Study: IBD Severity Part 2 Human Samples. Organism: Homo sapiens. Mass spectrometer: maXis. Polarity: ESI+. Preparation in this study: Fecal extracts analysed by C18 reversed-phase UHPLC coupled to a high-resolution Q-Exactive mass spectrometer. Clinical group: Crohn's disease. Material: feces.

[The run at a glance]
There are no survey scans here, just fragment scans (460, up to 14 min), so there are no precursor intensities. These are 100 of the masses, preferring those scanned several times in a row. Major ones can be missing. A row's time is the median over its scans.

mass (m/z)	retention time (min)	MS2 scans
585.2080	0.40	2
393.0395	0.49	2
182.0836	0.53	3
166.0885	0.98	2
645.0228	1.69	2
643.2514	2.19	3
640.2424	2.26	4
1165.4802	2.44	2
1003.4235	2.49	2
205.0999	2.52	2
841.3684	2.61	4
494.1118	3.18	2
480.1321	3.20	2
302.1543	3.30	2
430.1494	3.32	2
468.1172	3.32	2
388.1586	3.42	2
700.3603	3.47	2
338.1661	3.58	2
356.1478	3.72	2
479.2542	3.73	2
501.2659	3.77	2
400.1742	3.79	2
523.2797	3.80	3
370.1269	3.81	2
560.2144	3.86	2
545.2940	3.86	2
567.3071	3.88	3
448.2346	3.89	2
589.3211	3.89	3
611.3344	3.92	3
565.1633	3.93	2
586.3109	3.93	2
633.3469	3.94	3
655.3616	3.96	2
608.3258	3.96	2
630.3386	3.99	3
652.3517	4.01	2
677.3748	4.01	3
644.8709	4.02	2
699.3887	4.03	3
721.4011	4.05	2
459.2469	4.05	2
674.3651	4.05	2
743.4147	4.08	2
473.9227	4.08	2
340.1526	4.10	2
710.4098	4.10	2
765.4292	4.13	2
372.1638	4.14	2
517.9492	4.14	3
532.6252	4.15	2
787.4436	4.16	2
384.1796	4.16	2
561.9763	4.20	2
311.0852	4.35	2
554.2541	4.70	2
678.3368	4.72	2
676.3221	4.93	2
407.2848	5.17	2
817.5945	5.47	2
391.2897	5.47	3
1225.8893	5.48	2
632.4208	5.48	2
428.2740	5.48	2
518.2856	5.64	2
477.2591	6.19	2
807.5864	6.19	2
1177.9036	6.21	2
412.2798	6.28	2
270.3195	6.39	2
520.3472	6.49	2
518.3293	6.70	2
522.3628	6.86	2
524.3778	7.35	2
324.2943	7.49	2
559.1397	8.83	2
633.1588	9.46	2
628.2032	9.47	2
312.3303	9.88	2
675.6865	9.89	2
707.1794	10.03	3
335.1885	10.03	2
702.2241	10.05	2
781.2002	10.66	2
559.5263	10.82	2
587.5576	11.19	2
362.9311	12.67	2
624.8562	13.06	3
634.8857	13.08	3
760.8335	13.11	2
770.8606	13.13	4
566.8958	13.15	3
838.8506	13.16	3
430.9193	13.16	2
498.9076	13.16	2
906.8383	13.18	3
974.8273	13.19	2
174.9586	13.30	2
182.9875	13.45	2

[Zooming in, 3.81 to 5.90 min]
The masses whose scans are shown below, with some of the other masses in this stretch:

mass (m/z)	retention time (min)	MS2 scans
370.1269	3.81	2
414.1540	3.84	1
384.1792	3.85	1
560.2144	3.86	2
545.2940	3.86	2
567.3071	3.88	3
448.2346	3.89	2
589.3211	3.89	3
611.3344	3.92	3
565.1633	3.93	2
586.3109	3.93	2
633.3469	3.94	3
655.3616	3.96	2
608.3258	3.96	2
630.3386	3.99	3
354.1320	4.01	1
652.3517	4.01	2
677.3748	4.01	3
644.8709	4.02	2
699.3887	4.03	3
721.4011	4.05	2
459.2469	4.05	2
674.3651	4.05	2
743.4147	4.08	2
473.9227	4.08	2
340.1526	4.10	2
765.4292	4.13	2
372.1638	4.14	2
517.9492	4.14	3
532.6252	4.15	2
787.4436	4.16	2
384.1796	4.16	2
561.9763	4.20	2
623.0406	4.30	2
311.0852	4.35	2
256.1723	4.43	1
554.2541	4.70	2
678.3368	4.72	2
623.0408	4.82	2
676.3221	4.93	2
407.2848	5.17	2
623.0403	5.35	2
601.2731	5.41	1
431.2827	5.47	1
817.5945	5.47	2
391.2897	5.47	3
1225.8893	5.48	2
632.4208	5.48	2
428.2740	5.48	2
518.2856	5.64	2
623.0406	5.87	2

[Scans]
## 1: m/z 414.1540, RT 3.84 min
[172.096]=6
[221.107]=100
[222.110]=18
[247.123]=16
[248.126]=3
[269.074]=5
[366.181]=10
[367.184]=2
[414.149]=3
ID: C21H24N3O4S+; most likely C21H23N3O4S as [M+H]+. No structure assigned. Confidence 0.95. Likely class: Benzothiazepines.
Fragment ions:
  172.096 C8H14NO3+
  269.074 C15H13N2OS+
  366.181 C21H24N3O3+ (loss of OS)
  414.149 C21H24N3O4S+ precursor
Ranked candidates for C21H23N3O4S [M+H]+:
  O=C(O)COCCN1CCN(C2=Nc3ccccc3S(=O)c3ccccc32)CC1 (in silico): 0.20
  not listed: 0.80

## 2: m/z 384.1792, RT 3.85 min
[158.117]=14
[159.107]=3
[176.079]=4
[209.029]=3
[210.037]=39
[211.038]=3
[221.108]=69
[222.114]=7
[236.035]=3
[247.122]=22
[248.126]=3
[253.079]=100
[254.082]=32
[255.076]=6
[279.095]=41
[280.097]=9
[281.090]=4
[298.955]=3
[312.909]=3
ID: Tentatively Quetiapine, OCCOCCN1CCN(C2=Nc3ccccc3Sc3ccccc32)CC1 (C21H25N3O2S, [M+H]+). Confidence 0.56.
Fragment ions:
  158.117 C8H16NO2+
  210.037 C13H8NS+
  253.079 C15H13N2S+
  279.095 C17H15N2S+
Ranked candidates for C21H25N3O2S [M+H]+:
  Quetiapine, OCCOCCN1CCN(C2=Nc3ccccc3Sc3ccccc32)CC1: 0.56
  not listed: 0.44

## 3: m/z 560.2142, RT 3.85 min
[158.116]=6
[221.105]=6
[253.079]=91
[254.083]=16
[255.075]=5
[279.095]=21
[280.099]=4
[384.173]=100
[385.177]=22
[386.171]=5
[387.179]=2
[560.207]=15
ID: C27H34N3O8S+; most likely C27H33N3O8S as [M+H]+. No structure assigned. Confidence 0.96. Likely class: Benzothiazepines.
Fragment ions:
  158.116 C8H16NO2+
  221.105 C15H13N2+
  560.207 C27H34N3O8S+ precursor
Ranked candidates for C27H33N3O8S [M+H]+:
  O=C(O)C1OC(OCCOCCN2CCN(C3=Nc4ccccc4Sc4ccccc43)CC2)C(O)C(O)C1O (in silico): 0.22
  O=COC1OC(OCCOCCN2CCN(C3=Nc4ccccc4Sc4ccccc43)CC2)C(O)C(O)C1O: 0.03
  not listed: 0.75

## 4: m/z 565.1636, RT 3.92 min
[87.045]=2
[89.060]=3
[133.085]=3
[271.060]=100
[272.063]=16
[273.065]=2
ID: The ion is C26H29O14+. Confidence 1.00.
Fragment ions:
  271.060 C15H11O5+
Ranked candidates for C26H28O14 [M+H]+:
  Apiin, O=c1cc(-c2ccc(O)cc2)oc2cc(OC3OC(CO)C(O)C(O)C3OC3OCC(O)(CO)C3O)cc(O)c12: 0.11
  not listed: 0.89

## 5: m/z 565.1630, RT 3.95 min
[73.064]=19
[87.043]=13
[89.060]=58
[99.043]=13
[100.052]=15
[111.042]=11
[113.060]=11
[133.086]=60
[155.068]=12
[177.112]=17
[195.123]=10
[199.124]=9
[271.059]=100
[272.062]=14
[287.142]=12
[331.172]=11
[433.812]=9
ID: The ion is C26H29O14+. This scan alone may not settle the call. Confidence 0.96.
Fragment ions:
  73.064 C4H9O+
  87.043 C4H7O2+
  89.060 C4H9O2+
  99.043 C5H7O2+
  111.042 C6H7O2+
  113.060 C6H9O2+
  133.086 C6H13O3+
  155.068 C8H11O3+
  177.112 C8H17O4+
  195.123 C8H19O5+
  271.059 C15H11O5+
  287.142 C21H19O+
Ranked candidates for C26H28O14 [M+H]+:
  Apiin, O=c1cc(-c2ccc(O)cc2)oc2cc(OC3OC(CO)C(O)C(O)C3OC3OCC(O)(CO)C3O)cc(O)c12: 0.10
  not listed: 0.90

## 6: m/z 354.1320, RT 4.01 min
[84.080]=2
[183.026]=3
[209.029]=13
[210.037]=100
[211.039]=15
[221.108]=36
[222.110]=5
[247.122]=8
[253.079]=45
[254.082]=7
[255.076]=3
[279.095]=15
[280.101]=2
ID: C19H20N3O2S+; most likely C19H19N3O2S as [M+H]+. No structure assigned. Confidence 0.79.
Fragment ions:
  210.037 C13H8NS+
  247.122 C17H15N2+
  253.079 C15H13N2S+
  279.095 C17H15N2S+ (loss of C2H5NO2)

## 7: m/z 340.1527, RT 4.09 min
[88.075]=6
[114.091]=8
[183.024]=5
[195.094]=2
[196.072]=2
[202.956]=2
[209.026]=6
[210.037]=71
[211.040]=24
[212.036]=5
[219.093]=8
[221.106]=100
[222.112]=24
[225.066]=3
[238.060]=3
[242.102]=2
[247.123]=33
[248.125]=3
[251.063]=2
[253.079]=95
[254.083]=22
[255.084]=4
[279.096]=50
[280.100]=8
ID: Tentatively Quetiapine Hydroxy Impurity, OCCN1CCN(C2=Nc3ccccc3Sc3ccccc32)CC1 (C19H21N3OS, [M+H]+). Confidence 0.66. Likely class: Benzothiazepines.
Fragment ions:
  88.075 C4H10NO+
  114.091 C6H12NO+
  210.037 C13H8NS+
  221.106 C15H13N2+
  253.079 C15H13N2S+ (loss of C4H9NO)
  279.096 C17H15N2S+ (loss of C2H7NO)
Ranked candidates for C19H21N3OS [M+H]+:
  Quetiapine Hydroxy Impurity, OCCN1CCN(C2=Nc3ccccc3Sc3ccccc32)CC1: 0.66
  [CH2-][S+]1C2=C(C=C=C2)C(N2CCN(CCO)CC2)=Nc2ccccc21 (in silico): 0.03
  not listed: 0.31

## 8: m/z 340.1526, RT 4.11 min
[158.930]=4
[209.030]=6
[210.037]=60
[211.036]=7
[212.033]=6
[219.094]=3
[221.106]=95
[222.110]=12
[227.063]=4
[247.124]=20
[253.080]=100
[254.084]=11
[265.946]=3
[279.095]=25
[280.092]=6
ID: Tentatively Quetiapine Hydroxy Impurity, OCCN1CCN(C2=Nc3ccccc3Sc3ccccc32)CC1 (C19H21N3OS, [M+H]+). Confidence 0.67. Likely class: Benzothiazepines.
Fragment ions:
  210.037 C13H8NS+
  221.106 C15H13N2+
  227.063 C13H11N2S+
  253.080 C15H13N2S+ (loss of C4H9NO)
  279.095 C17H15N2S+ (loss of C2H7NO)
Ranked candidates for C19H21N3OS [M+H]+:
  Quetiapine Hydroxy Impurity, OCCN1CCN(C2=Nc3ccccc3Sc3ccccc32)CC1: 0.67
  [CH2-][S+]1C2=C(C=C=C2)C(N2CCN(CCO)CC2)=Nc2ccccc21 (in silico): 0.03
  not listed: 0.30

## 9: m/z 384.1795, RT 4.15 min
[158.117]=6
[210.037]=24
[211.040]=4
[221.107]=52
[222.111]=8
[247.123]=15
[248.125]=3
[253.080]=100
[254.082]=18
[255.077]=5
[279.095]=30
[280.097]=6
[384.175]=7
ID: Best structure, with high confidence: Quetiapine, OCCOCCN1CCN(C2=Nc3ccccc3Sc3ccccc32)CC1 (C21H25N3O2S, [M+H]+). Confidence 0.93. Likely class: Benzothiazepines.
Fragment ions:
  158.117 C8H16NO2+
  210.037 C13H8NS+ (*C1=Nc2ccccc2Sc2ccccc21)
  253.080 C15H13N2S+
  279.095 C17H15N2S+
  384.175 C21H26N3O2S+ precursor
Ranked candidates for C21H25N3O2S [M+H]+:
  Quetiapine, OCCOCCN1CCN(C2=Nc3ccccc3Sc3ccccc32)CC1: 0.93
  not listed: 0.07

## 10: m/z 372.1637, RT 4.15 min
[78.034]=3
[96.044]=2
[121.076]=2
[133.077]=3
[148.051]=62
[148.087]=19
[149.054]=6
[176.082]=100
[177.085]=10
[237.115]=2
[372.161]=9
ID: Tentatively Trazodone, O=c1n(CCCN2CCN(c3cccc(Cl)c3)CC2)nc2ccccn12 (C19H22ClN5O, [M+H]+). Confidence 0.56.
Ranked candidates for C19H22ClN5O [M+H]+:
  Trazodone, O=c1n(CCCN2CCN(c3cccc(Cl)c3)CC2)nc2ccccn12: 0.56
  O=c1n(CCCN2CCN(c3ccc(Cl)cc3)CC2)nc2ccccn12: 0.09
  O=c1n(CCCN2CCN(c3ccccc3Cl)CC2)nc2ccccn12: 0.04
  not listed: 0.31

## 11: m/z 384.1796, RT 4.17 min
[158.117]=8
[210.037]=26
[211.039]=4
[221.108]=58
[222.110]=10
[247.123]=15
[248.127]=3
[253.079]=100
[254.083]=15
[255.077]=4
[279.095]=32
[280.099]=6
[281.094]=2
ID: Tentatively Quetiapine, OCCOCCN1CCN(C2=Nc3ccccc3Sc3ccccc32)CC1 (C21H25N3O2S, [M+H]+). Confidence 0.56.
Fragment ions:
  158.117 C8H16NO2+
  210.037 C13H8NS+
  253.079 C15H13N2S+
  279.095 C17H15N2S+
Ranked candidates for C21H25N3O2S [M+H]+:
  Quetiapine, OCCOCCN1CCN(C2=Nc3ccccc3Sc3ccccc32)CC1: 0.56
  not listed: 0.44

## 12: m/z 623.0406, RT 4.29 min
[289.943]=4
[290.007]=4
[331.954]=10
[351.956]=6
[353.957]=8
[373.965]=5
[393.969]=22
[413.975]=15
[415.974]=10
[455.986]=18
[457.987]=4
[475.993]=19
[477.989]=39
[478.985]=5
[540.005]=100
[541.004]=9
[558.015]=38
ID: Reads as inorganic or metal-containing ion. This scan alone may not settle the call. Confidence 0.75.

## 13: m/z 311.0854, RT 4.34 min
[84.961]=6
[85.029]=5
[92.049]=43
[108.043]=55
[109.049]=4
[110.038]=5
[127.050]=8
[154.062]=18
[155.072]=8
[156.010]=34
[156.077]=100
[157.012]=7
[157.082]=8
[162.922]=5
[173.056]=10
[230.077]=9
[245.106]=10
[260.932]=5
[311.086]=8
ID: Likely Sulfadimethoxine, COc1cc(NS(=O)(=O)c2ccc(N)cc2)nc(OC)n1 (C12H14N4O4S, [M+H]+). Confidence 0.78. Likely class: Benzene and substituted derivatives.
Fragment ions:
  85.029 C4H5O2+
  92.049 C6H6N+ (*c1ccc(N)cc1)
  108.043 C6H6NO+
  127.050 C5H7N2O2+
  156.010 C6H6NO2S+ (*S(=O)(=O)c1ccc(N)cc1)
  156.077 C6H10N3O2+ (*Nc1cc(OC)nc(OC)n1)
  173.056 C6H9N2O4+
Ranked candidates for C12H14N4O4S [M+H]+:
  Sulfadimethoxine, COc1cc(NS(=O)(=O)c2ccc(N)cc2)nc(OC)n1: 0.78
  sulphamoprine, COc1cc(OC)nc(NS(=O)(=O)c2ccc(N)cc2)n1: 0.09
  Sulfadoxine, COc1ncnc(NS(=O)(=O)c2ccc(N)cc2)c1OC: 0.05
  not listed: 0.08

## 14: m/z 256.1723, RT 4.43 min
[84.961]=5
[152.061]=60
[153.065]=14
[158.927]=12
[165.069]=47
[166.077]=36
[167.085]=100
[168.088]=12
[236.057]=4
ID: The ion is C17H22NO+. Confidence 1.00. Likely class: Benzene and substituted derivatives.
Fragment ions:
  167.085 C13H11+ (loss of C4H11NO)

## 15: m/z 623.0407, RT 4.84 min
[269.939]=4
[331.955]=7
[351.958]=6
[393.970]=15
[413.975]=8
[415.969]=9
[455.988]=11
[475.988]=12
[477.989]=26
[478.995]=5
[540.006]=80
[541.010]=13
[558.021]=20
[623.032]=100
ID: Reads as inorganic or metal-containing ion. This scan alone may not settle the call. Confidence 0.76.

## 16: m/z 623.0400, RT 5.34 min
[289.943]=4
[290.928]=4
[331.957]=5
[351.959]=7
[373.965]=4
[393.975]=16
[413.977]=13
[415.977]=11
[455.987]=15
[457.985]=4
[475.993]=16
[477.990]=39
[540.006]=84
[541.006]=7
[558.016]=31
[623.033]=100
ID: Reads as inorganic or metal-containing ion. This scan alone may not settle the call. Confidence 0.73.

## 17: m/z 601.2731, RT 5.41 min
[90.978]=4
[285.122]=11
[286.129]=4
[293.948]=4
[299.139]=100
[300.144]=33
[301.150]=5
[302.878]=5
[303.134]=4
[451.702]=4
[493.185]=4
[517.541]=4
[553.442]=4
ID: C33H37N4O7+; most likely C33H36N4O7 as [M+H]+. No structure assigned. Confidence 0.92. Likely class: Tetrapyrroles and derivatives.
Fragment ions:
  285.122 C16H17N2O3+

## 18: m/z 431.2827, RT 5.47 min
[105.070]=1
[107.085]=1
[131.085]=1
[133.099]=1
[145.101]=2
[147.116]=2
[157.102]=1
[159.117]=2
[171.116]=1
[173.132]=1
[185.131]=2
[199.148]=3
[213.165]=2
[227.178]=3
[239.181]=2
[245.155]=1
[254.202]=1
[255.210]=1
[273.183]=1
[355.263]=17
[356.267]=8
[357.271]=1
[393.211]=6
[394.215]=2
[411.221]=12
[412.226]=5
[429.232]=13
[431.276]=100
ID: [M+Na]+ of C24H40O5; a weak lead is cholic acid, CC(CCC(=O)O)C1CCC2C3C(O)CC4CC(O)CCC4(C)C3CC(O)C12C or something close to it. Another ion of the same compound would help confirm this. Confidence 0.70.
Fragment ions:
  105.070 C8H9+
  107.085 C8H11+
  131.085 C10H11+
  145.101 C11H13+
  147.116 C11H15+
  157.102 C12H13+
  159.117 C12H15+
  171.116 C13H15+
  173.132 C13H17+
  199.148 C15H19+
  213.165 C16H21+
  245.155 C16H21O2+
  255.210 C19H27+
  355.263 C24H35O2+
  431.276 C24H40NaO5+ precursor

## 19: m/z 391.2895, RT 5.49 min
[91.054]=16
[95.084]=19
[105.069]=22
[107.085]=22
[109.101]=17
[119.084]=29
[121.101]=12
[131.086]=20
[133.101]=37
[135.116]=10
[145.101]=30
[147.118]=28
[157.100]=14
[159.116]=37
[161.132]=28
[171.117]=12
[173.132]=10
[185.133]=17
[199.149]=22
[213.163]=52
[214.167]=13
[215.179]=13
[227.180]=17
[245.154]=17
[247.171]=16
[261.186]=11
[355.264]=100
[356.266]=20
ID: Elutes with scan 18, and together they fit one molecule, C24H40O5, as [M+Na]+ there and [M+H-H2O]+ here. So this ion is probably C24H39O4+.
Fragment ions:
  91.054 C7H7+
  95.084 C7H11+
  105.069 C8H9+
  107.085 C8H11+
  109.101 C8H13+
  119.084 C9H11+
  121.101 C9H13+
  131.086 C10H11+
  133.101 C10H13+
  135.116 C10H15+
  145.101 C11H13+
  157.100 C12H13+
  159.116 C12H15+
  161.132 C12H17+
  171.117 C13H15+
  173.132 C13H17+
  185.133 C14H17+
  199.149 C15H19+
  213.163 C16H21+
  215.179 C16H23+
  227.180 C17H23+
  245.154 C16H21O2+
  247.171 C16H23O2+
  261.186 C17H25O2+
  355.264 C24H35O2+ (loss of 2 H2O)
Ranked candidates:
  CC(CCC(=O)O)C1CCC2C3CC(=O)C4CC(O)CCC4(C)C3CCC12C as [M+H]+: 0.13
  3beta,7beta-Dihydroxychol-5-en-24-oic Acid, CC(CCC(=O)O)C1CCC2C3C(O)C=C4CC(O)CCC4(C)C3CCC12C as [M+H]+: 0.05
  Muricholic acid, CC(CCC(=O)O)C1CCC2C3C(O)C(O)C4CC(O)CCC4(C)C3CCC12C as [M+H-H2O]+: 0.03
  12alpha-hydroxy-3-oxo-5beta-cholan-24-oate, CC(CCC(=O)O)C1CCC2C3CCC4CC(=O)CCC4(C)C3CC(O)C12C as [M+H]+: 0.03
  not listed: 0.76

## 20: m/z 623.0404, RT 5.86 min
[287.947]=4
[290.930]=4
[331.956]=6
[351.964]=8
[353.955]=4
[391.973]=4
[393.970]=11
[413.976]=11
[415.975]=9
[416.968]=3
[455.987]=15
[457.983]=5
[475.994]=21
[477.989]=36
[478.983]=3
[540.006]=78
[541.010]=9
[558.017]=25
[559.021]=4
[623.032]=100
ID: Reads as inorganic or metal-containing ion. This scan alone may not settle the call. Confidence 0.76.

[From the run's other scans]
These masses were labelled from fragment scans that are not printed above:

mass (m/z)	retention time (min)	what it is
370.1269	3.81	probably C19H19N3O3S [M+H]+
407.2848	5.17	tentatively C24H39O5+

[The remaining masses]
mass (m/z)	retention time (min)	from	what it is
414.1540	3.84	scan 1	probably C21H23N3O4S [M+H]+
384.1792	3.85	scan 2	tentatively Quetiapine, C21H25N3O2S [M+H]+
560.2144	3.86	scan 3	probably C27H33N3O8S [M+H]+
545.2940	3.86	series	probably an ethoxylated polymer, in a series 44.026 Da apart in neutral mass
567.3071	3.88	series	probably an ethoxylated polymer, in a series 44.026 Da apart in neutral mass
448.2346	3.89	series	probably an ethoxylated polymer, in a series 44.026 Da apart in neutral mass
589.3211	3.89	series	probably an ethoxylated polymer, in a series 44.026 Da apart in neutral mass
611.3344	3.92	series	probably an ethoxylated polymer, in a series 44.026 Da apart in neutral mass
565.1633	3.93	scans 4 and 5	C26H29O14+
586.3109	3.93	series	probably an ethoxylated polymer, in a series 44.026 Da apart in neutral mass
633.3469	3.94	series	probably an ethoxylated polymer, in a series 44.026 Da apart in neutral mass
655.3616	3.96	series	probably an ethoxylated polymer, in a series 44.026 Da apart in neutral mass
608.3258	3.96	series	probably an ethoxylated polymer, in a series 44.026 Da apart in neutral mass
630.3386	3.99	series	probably an ethoxylated polymer, in a series 44.026 Da apart in neutral mass
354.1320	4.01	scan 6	probably C19H19N3O2S [M+H]+
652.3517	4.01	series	probably an ethoxylated polymer, in a series 44.026 Da apart in neutral mass
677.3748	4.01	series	probably an ethoxylated polymer, in a series 44.026 Da apart in neutral mass
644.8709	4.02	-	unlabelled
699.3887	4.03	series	probably an ethoxylated polymer, in a series 44.026 Da apart in neutral mass
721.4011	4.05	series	probably an ethoxylated polymer, in a series 44.026 Da apart in neutral mass
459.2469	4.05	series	probably an ethoxylated polymer, in a series 44.026 Da apart in neutral mass
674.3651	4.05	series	probably an ethoxylated polymer, in a series 44.026 Da apart in neutral mass
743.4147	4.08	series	probably an ethoxylated polymer, in a series 44.026 Da apart in neutral mass
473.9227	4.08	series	probably an ethoxylated polymer, in a series 44.026 Da apart in neutral mass
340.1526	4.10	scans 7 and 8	tentatively Quetiapine Hydroxy Impurity, C19H21N3OS [M+H]+
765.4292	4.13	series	probably an ethoxylated polymer, in a series 44.026 Da apart in neutral mass
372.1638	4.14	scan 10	tentatively Trazodone, C19H22ClN5O [M+H]+
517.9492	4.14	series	probably an ethoxylated polymer, in a series 44.026 Da apart in neutral mass
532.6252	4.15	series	probably an ethoxylated polymer, in a series 44.026 Da apart in neutral mass
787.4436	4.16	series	probably an ethoxylated polymer, in a series 44.026 Da apart in neutral mass
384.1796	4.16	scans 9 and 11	Quetiapine, C21H25N3O2S [M+H]+
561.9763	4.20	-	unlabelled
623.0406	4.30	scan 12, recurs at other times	probably an inorganic or metal-containing ion (perhaps background, or a peak's tail)
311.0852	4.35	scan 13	likely Sulfadimethoxine, C12H14N4O4S [M+H]+, often an added standard
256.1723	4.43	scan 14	C17H22NO+
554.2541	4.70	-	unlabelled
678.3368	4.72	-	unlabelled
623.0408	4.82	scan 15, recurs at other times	probably an inorganic or metal-containing ion (perhaps background, or a peak's tail)
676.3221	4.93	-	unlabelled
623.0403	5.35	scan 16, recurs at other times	probably an inorganic or metal-containing ion (perhaps background, or a peak's tail)
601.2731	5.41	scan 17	probably C33H36N4O7 [M+H]+
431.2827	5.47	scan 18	tentatively cholic acid or an isomer, C24H40O5 [M+Na]+
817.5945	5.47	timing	probably [2M+H]+ of the molecule that gives 431.2827 (tentatively cholic acid or an isomer)
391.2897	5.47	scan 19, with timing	probably [M+H-H2O]+ of the molecule that gives 431.2827 (tentatively cholic acid or an isomer)
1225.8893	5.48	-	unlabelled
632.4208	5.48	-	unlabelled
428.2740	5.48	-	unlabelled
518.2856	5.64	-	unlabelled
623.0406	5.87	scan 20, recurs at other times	probably an inorganic or metal-containing ion (perhaps background, or a peak's tail)

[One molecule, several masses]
- At 5.47 min, 3 masses probably come from one molecule, tentatively cholic acid or an isomer (C24H40O5): 431.2827 [M+Na]+, 391.2897 [M+H-H2O]+ and 817.5945 [2M+H]+.